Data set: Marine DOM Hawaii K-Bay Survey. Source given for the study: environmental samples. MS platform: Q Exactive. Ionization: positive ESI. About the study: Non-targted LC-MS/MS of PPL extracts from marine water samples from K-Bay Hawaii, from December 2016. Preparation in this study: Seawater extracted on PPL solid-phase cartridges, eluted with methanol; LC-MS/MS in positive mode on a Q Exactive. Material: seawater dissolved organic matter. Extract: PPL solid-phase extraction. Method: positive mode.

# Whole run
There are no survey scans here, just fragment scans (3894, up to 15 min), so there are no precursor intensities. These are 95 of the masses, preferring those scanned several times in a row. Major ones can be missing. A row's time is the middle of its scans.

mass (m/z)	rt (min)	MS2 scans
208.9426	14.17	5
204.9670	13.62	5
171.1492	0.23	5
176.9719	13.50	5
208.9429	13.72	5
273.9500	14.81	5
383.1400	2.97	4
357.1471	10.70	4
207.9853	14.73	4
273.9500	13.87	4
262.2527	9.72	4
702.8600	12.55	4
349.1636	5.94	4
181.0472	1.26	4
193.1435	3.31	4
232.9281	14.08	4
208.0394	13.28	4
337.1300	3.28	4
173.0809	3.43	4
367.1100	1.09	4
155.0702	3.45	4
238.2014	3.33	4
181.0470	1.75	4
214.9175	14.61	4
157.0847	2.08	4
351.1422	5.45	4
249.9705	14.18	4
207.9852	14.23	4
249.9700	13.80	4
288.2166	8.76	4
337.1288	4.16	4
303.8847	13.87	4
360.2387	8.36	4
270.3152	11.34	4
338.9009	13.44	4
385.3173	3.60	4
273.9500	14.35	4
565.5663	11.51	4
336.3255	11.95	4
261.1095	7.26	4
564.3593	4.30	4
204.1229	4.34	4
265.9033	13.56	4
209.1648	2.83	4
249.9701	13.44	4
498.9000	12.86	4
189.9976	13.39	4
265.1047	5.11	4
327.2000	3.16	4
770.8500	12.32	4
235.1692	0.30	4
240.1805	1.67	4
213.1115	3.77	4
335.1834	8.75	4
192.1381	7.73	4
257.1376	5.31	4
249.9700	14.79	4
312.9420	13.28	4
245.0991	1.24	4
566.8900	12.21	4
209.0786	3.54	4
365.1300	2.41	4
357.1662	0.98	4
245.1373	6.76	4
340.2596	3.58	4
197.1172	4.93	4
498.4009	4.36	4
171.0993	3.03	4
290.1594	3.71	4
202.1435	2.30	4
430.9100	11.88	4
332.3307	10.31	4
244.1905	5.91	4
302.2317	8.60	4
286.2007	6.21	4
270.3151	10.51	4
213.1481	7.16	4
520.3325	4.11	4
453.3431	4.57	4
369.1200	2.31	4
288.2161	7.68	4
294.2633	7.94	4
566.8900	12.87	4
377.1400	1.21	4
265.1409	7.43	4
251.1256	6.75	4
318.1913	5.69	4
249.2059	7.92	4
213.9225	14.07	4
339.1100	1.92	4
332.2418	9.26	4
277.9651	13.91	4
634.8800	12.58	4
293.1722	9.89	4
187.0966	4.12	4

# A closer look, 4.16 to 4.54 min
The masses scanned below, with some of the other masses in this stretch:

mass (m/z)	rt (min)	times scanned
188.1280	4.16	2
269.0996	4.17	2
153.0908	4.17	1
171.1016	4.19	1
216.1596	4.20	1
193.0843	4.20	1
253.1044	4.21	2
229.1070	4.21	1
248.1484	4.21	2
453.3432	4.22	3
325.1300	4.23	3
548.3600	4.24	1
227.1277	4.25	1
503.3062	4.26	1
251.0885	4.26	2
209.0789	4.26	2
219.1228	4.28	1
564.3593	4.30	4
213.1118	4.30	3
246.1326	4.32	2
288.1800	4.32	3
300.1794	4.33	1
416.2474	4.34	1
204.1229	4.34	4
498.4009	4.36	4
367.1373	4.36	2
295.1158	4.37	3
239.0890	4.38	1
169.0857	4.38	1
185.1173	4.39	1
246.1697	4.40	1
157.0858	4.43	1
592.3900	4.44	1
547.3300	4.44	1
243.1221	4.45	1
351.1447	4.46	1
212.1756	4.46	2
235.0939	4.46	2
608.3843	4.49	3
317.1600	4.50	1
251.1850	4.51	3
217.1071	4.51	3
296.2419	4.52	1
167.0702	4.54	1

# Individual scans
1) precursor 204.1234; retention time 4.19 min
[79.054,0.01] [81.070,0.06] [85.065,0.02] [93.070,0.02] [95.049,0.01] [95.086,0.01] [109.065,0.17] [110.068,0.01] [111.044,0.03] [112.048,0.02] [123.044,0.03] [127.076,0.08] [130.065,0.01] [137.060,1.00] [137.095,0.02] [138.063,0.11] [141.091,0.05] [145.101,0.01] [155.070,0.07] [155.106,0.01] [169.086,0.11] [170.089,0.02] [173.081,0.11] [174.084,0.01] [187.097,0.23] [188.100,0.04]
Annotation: Ion formula C9H18NO4+; adduct and structure open. Estimated probability 1.00.
Peaks: 81.070: C6H9+; 109.065: C7H9O+; 127.076: C7H11O2+; 137.060: C8H9O2+; 141.091: C8H13O2+; 155.070: C8H11O3+; 169.086: C9H13O3+; 173.081: C8H13O4+; 187.097: C9H15O4+

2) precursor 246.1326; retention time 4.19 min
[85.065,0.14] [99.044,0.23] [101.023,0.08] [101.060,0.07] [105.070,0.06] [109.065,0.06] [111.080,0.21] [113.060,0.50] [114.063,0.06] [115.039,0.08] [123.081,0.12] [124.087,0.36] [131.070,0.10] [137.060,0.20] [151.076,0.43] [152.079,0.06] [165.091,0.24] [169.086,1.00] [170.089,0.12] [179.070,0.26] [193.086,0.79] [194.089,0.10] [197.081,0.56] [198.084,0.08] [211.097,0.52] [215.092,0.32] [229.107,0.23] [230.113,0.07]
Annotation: Likely formula C11H16O5 ([M+NH4]+, ion C11H20NO5+). Estimated probability 0.90.
Peaks: 85.065: C5H9O+; 99.044: C5H7O2+; 101.023: C4H5O3+; 101.060: C5H9O2+; 105.070: C8H9+; 109.065: C7H9O+; 111.080: C7H11O+; 113.060: C6H9O2+; 115.039: C5H7O3+; 123.081: C8H11O+; 131.070: C6H11O3+; 137.060: C8H9O2+; 151.076: C9H11O2+; 165.091: C10H13O2+; 169.086: C9H13O3+; 179.070: C10H11O3+; 193.086: C11H13O3+; 197.081: C10H13O4+; 211.097: C11H15O4+; 215.092: C10H15O5+; 229.107: C11H17O5+

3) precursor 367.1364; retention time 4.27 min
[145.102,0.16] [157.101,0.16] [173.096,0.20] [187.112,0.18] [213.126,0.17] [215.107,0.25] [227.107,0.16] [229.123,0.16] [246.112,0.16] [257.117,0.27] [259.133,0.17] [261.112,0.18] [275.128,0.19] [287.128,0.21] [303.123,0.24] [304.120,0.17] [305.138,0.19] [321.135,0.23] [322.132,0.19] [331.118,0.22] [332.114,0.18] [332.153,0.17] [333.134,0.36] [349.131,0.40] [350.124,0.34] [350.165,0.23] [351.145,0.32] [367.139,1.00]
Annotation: Best ion formula, uncertain: C18H23O8+. A better scan would help confirm this. Estimated probability 0.86.
Peaks: 145.102: C11H13+; 157.101: C12H13+; 173.096: C12H13O+; 187.112: C13H15O+; 213.126: C15H17O+; 215.107: C14H15O2+; 227.107: C15H15O2+; 229.123: C15H17O2+; 257.117: C16H17O3+; 259.133: C16H19O3+; 261.112: C15H17O4+; 275.128: C16H19O4+; 287.128: C17H19O4+; 303.123: C17H19O5+; 305.138: C17H21O5+; 321.135: C17H21O6+; 331.118: C18H19O6+; 367.139: C18H23O8+ precursor

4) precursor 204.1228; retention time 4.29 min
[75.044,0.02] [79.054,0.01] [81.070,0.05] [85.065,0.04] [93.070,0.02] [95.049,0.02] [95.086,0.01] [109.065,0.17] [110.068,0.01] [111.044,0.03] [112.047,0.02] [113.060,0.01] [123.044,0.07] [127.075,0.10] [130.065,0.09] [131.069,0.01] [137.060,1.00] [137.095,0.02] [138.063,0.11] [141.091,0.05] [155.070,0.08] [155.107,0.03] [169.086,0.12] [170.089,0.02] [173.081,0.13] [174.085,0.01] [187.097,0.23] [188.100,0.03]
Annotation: Ion formula C9H18NO4+; adduct and structure open. Estimated probability 1.00.
Peaks: 81.070: C6H9+; 85.065: C5H9O+; 109.065: C7H9O+; 123.044: C7H7O2+; 127.075: C7H11O2+; 137.060: C8H9O2+; 141.091: C8H13O2+; 155.070: C8H11O3+; 169.086: C9H13O3+; 173.081: C8H13O4+; 187.097: C9H15O4+

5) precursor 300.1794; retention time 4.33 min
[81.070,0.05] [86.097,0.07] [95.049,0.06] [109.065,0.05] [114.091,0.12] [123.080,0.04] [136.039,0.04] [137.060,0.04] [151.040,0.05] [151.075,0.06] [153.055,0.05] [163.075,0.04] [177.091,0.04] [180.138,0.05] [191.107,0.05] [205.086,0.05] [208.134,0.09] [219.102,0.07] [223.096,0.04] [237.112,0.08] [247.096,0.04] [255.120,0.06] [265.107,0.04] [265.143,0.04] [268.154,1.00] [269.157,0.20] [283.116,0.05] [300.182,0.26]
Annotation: Best ion formula, uncertain: C15H26NO5+. A better scan would help confirm this. Estimated probability 0.64.
Peaks: 81.070: C6H9+; 86.097: C5H12N+; 95.049: C6H7O+; 109.065: C7H9O+; 114.091: C6H12NO+; 123.080: C8H11O+; 151.040: C8H7O3+; 151.075: C9H11O2+; 153.055: C8H9O3+; 180.138: C11H18NO+; 191.107: C12H15O2+; 205.086: C12H13O3+; 208.134: C12H18NO2+; 219.102: C13H15O3+; 223.096: C12H15O4+; 237.112: C13H17O4+; 265.143: C15H21O4+; 268.154: C14H22NO4+; 300.182: C15H26NO5+ precursor

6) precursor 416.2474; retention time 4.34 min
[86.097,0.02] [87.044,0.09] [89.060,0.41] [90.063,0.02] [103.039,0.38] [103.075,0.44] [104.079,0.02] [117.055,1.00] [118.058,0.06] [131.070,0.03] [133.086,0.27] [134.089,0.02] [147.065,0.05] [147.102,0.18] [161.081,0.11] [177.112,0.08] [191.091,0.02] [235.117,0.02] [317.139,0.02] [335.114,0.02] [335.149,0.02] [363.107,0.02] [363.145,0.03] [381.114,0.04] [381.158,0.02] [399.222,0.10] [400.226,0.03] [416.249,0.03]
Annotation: Tentatively COC(=O)COCCOCCOCCOCCOCCOCCOCCO or a related isomer (C17H34O10, [M+NH4]+). Estimated probability 0.51.
Peaks: 87.044: C4H7O2+; 89.060: C4H9O2+; 103.039: C4H7O3+; 103.075: C5H11O2+; 117.055: C5H9O3+; 133.086: C6H13O3+; 147.065: C6H11O4+; 147.102: C7H15O3+; 161.081: C7H13O4+; 177.112: C8H17O4+; 399.222: C17H35O10+; 416.249: C17H38NO10+ precursor
Ranked candidates for C17H34O10 [M+NH4]+: COC(=O)COCCOCCOCCOCCOCCOCCOCCO: 34%; none of these: 66%

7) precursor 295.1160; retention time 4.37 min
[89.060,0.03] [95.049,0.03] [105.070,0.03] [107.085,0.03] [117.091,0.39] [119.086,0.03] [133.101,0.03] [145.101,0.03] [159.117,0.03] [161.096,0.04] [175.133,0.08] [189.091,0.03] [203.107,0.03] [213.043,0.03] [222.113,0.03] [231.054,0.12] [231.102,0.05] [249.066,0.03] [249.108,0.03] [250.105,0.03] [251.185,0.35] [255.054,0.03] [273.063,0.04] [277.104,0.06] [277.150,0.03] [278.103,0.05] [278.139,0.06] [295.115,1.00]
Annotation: Low-mass fragments fit 159.117 C12H15+, 145.101 C11H13+, 133.101 C10H13+, 119.086 C9H11+, 107.085 C8H11+, 105.070 C8H9+, 89.060 C4H9O2+.

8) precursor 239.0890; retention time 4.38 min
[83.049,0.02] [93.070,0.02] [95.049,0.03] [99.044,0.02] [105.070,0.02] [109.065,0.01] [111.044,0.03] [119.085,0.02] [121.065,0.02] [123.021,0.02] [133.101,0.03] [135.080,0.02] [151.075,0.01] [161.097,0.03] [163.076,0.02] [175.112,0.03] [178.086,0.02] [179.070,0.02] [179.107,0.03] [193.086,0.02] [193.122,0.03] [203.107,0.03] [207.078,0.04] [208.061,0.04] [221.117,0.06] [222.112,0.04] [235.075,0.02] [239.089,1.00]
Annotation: Low-mass fragments fit 93.070 C7H9+, 83.049 C5H7O+.

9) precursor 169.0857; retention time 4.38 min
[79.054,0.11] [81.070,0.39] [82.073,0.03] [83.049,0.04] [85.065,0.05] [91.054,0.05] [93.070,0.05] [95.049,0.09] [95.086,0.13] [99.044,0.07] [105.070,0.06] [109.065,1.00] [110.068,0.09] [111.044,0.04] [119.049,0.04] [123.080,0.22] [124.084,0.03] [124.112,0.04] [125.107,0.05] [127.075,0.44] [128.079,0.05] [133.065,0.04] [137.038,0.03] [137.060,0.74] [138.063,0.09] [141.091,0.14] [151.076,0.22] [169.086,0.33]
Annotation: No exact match. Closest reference: Vanylglycol, COc1cc(C(O)CO)ccc1O ([M+H-H2O]+ 167.0703), shifted by +2.0157 (+H2). (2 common, 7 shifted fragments) That gives C9H13O3+. The link is tentative.
Peaks: 79.054: C6H7+; 81.070: C6H9+; 91.054: C7H7+; 93.070: C7H9+; 95.049: C6H7O+; 109.065: C7H9O+; 111.044: C6H7O2+; 123.080: C8H11O+; 127.075: C7H11O2+; 137.060: C8H9O2+; 151.076: C9H11O2+; 169.086: C9H13O3+ precursor

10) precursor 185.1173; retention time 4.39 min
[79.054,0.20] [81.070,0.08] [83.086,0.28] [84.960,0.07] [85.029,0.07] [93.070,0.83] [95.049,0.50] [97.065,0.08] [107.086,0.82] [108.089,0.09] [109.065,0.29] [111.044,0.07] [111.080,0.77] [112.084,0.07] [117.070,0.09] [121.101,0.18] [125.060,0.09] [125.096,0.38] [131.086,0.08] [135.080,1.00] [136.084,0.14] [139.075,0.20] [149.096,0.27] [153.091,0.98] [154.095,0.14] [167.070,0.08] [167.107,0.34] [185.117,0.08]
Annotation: A weak lead: FA 9:2;O methyl ester, C10H16O3, [M+H]+. Estimated probability 0.53.
Peaks: 79.054: C6H7+; 81.070: C6H9+; 83.086: C6H11+; 85.029: C4H5O2+; 93.070: C7H9+; 95.049: C6H7O+; 97.065: C6H9O+; 107.086: C8H11+; 109.065: C7H9O+; 111.044: C6H7O2+; 111.080: C7H11O+; 117.070: C9H9+; 121.101: C9H13+; 125.060: C7H9O2+; 125.096: C8H13O+; 131.086: C10H11+; 135.080: C9H11O+; 139.075: C8H11O2+; 149.096: C10H13O+; 153.091: C9H13O2+; 167.107: C10H15O2+; 185.117: C10H17O3+ precursor

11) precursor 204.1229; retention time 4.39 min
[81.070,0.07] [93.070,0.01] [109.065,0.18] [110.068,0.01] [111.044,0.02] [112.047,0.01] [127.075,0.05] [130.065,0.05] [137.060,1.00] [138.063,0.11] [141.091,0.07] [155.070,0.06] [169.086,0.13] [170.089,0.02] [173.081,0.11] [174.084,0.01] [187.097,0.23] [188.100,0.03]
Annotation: Ion formula C9H18NO4+; adduct and structure open. Estimated probability 1.00.
Peaks: 81.070: C6H9+; 109.065: C7H9O+; 127.075: C7H11O2+; 137.060: C8H9O2+; 141.091: C8H13O2+; 155.070: C8H11O3+; 169.086: C9H13O3+; 173.081: C8H13O4+; 187.097: C9H15O4+

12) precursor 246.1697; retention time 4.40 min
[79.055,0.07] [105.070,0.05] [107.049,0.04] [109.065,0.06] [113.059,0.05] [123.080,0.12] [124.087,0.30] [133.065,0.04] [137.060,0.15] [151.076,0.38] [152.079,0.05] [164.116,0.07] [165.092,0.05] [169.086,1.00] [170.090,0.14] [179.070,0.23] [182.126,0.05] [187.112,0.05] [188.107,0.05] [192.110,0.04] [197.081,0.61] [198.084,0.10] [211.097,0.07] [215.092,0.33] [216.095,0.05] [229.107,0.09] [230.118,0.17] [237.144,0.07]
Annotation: Ion formula C12H24NO4+; adduct and structure open.

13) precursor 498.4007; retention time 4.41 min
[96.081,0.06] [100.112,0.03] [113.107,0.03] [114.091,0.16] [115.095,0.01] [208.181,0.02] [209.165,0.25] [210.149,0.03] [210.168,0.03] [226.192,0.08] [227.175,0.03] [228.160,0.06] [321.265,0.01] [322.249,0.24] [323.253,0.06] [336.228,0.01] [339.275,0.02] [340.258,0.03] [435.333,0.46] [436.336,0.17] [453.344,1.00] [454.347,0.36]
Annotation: Best ion formula, uncertain: C25H56NO8+. The call may need more than this one scan. Estimated probability 0.65.
Peaks: 228.160: C12H22NO3+; 435.333: C23H47O7+; 453.344: C23H49O8+
Ranked candidates for C25H52O8 [M+NH4]+: CCCCCCCCCCCOCCOCCOCCOCCOCCOCCOCCO: 35%; none of these: 65%

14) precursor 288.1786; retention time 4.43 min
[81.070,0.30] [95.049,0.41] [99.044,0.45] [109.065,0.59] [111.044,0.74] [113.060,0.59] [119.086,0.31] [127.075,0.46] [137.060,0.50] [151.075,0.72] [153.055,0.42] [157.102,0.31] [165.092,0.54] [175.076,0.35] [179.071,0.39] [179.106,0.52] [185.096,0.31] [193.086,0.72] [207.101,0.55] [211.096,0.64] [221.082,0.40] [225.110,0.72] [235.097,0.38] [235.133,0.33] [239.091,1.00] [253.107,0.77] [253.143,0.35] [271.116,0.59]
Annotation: Low-mass fragments fit 157.102 C12H13+, 119.086 C9H11+, 81.070 C6H9+.

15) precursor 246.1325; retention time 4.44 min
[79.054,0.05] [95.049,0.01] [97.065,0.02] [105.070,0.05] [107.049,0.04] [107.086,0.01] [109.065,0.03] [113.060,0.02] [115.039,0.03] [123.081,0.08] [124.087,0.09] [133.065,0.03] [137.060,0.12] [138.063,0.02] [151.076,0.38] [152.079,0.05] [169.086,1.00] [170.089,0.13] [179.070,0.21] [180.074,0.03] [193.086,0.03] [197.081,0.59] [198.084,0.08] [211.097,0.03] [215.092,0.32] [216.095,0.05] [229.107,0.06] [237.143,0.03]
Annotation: Likely formula C11H16O5 ([M+NH4]+, ion C11H20NO5+). Estimated probability 0.97.
Peaks: 79.054: C6H7+; 105.070: C8H9+; 123.081: C8H11O+; 137.060: C8H9O2+; 151.076: C9H11O2+; 169.086: C9H13O3+; 179.070: C10H11O3+; 197.081: C10H13O4+; 215.092: C10H15O5+; 229.107: C11H17O5+

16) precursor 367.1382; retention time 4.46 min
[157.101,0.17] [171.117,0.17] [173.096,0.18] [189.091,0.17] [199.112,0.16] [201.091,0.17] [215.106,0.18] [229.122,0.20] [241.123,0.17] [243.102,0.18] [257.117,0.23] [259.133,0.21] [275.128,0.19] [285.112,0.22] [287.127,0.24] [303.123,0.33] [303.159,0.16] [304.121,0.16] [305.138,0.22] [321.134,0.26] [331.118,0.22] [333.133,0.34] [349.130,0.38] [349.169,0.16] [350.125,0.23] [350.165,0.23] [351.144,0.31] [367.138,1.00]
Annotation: Reads as metal adduct ion. Estimated probability 0.66.

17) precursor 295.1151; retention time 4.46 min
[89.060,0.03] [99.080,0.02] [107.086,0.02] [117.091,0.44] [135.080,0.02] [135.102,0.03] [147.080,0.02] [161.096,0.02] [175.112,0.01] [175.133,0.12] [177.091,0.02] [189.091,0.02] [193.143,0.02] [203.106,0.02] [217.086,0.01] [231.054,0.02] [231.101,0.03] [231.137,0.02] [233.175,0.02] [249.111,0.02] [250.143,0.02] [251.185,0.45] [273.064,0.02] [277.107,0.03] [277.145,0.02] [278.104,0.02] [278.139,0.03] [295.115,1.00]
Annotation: Low-mass fragments fit 135.102 C6H15O3+, 89.060 C4H9O2+.

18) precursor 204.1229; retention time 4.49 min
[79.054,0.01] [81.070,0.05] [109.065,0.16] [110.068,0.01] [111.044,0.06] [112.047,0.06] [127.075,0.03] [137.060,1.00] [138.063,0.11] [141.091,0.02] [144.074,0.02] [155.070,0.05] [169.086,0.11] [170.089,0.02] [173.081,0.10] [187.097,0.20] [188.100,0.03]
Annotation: Ion formula C9H18NO4+; adduct and structure open. Estimated probability 1.00.
Peaks: 81.070: C6H9+; 109.065: C7H9O+; 111.044: C6H7O2+; 137.060: C8H9O2+; 155.070: C8H11O3+; 169.086: C9H13O3+; 173.081: C8H13O4+; 187.097: C9H15O4+

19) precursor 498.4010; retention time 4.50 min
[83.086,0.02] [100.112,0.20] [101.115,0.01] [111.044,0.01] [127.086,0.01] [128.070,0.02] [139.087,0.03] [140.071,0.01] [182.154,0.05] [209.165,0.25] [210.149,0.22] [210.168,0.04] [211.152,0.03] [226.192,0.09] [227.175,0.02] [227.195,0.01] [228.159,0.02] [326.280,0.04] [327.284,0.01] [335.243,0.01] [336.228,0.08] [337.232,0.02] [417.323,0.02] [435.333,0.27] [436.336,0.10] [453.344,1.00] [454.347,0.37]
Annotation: Best ion formula, uncertain: C25H56NO8+. The call may need more than this one scan. Estimated probability 0.64.
Peaks: 182.154: C11H20NO+; 210.149: C12H20NO2+; 435.333: C23H47O7+; 453.344: C23H49O8+

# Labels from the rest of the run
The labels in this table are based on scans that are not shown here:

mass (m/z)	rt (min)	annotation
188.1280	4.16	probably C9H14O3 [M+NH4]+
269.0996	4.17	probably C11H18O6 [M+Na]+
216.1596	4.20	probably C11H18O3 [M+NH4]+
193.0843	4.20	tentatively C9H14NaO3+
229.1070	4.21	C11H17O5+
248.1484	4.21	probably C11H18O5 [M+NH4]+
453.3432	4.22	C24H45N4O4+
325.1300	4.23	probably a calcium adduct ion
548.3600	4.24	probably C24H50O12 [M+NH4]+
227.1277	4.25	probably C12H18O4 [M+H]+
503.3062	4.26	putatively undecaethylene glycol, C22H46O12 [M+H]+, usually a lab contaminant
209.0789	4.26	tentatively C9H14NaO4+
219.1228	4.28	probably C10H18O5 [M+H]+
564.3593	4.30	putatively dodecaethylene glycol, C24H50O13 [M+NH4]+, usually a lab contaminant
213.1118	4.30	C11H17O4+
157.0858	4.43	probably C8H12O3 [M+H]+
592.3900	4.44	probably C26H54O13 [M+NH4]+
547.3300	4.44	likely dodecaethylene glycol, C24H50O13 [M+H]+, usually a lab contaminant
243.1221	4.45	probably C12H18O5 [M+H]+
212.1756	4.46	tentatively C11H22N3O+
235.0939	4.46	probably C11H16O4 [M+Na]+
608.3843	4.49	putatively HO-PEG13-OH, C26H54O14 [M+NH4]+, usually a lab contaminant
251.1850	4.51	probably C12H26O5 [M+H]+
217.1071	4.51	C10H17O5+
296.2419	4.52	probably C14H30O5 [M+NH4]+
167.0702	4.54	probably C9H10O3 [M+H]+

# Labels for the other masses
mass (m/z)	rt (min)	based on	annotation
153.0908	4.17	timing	probably [M+H-H2O]+ of the molecule that gives 188.1280 (C9H14O3)
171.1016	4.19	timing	probably [M+H]+ of the molecule that gives 188.1280 (C9H14O3)
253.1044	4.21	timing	probably [M+Na]+ of the molecule that gives 248.1484 (C11H18O5)
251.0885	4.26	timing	probably [M+Na]+ of the molecule that gives 246.1326 (C11H16O5)
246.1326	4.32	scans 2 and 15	probably C11H16O5 [M+NH4]+
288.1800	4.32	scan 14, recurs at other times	unknown (perhaps background, or a peak's tail)
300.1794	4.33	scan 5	tentatively C15H26NO5+
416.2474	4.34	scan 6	tentatively COC(=O)COCCOCCOCCOCCOCCOCCOCCO or an isomer, C17H34O10 [M+NH4]+, usually a lab contaminant
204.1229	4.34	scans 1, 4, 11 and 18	C9H18NO4+
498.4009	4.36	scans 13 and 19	tentatively C25H56NO8+
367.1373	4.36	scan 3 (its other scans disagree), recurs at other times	tentatively C18H23O8+ (perhaps background, or a peak's tail)
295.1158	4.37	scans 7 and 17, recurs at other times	unknown (perhaps background, or a peak's tail)
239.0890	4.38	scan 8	unknown
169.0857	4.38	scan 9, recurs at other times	C9H13O3+ (perhaps background, or a peak's tail)
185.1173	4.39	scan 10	tentatively FA 9:2;O methyl ester, C10H16O3 [M+H]+
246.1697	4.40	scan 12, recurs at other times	probably C12H24NO4+ (perhaps background, or a peak's tail)
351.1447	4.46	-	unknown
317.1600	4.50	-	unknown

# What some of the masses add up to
- At 4.16 min, 3 masses probably come from one molecule, C9H14O3: 188.1280 [M+NH4]+, 171.1016 [M+H]+ and 153.0908 [M+H-H2O]+.
- At 4.21 min, 2 masses probably come from one molecule, C11H18O5: 248.1484 [M+NH4]+ and 253.1044 [M+Na]+.
- At 4.32 min, 2 masses probably come from one molecule, C11H16O5: 246.1326 [M+NH4]+ and 251.0885 [M+Na]+.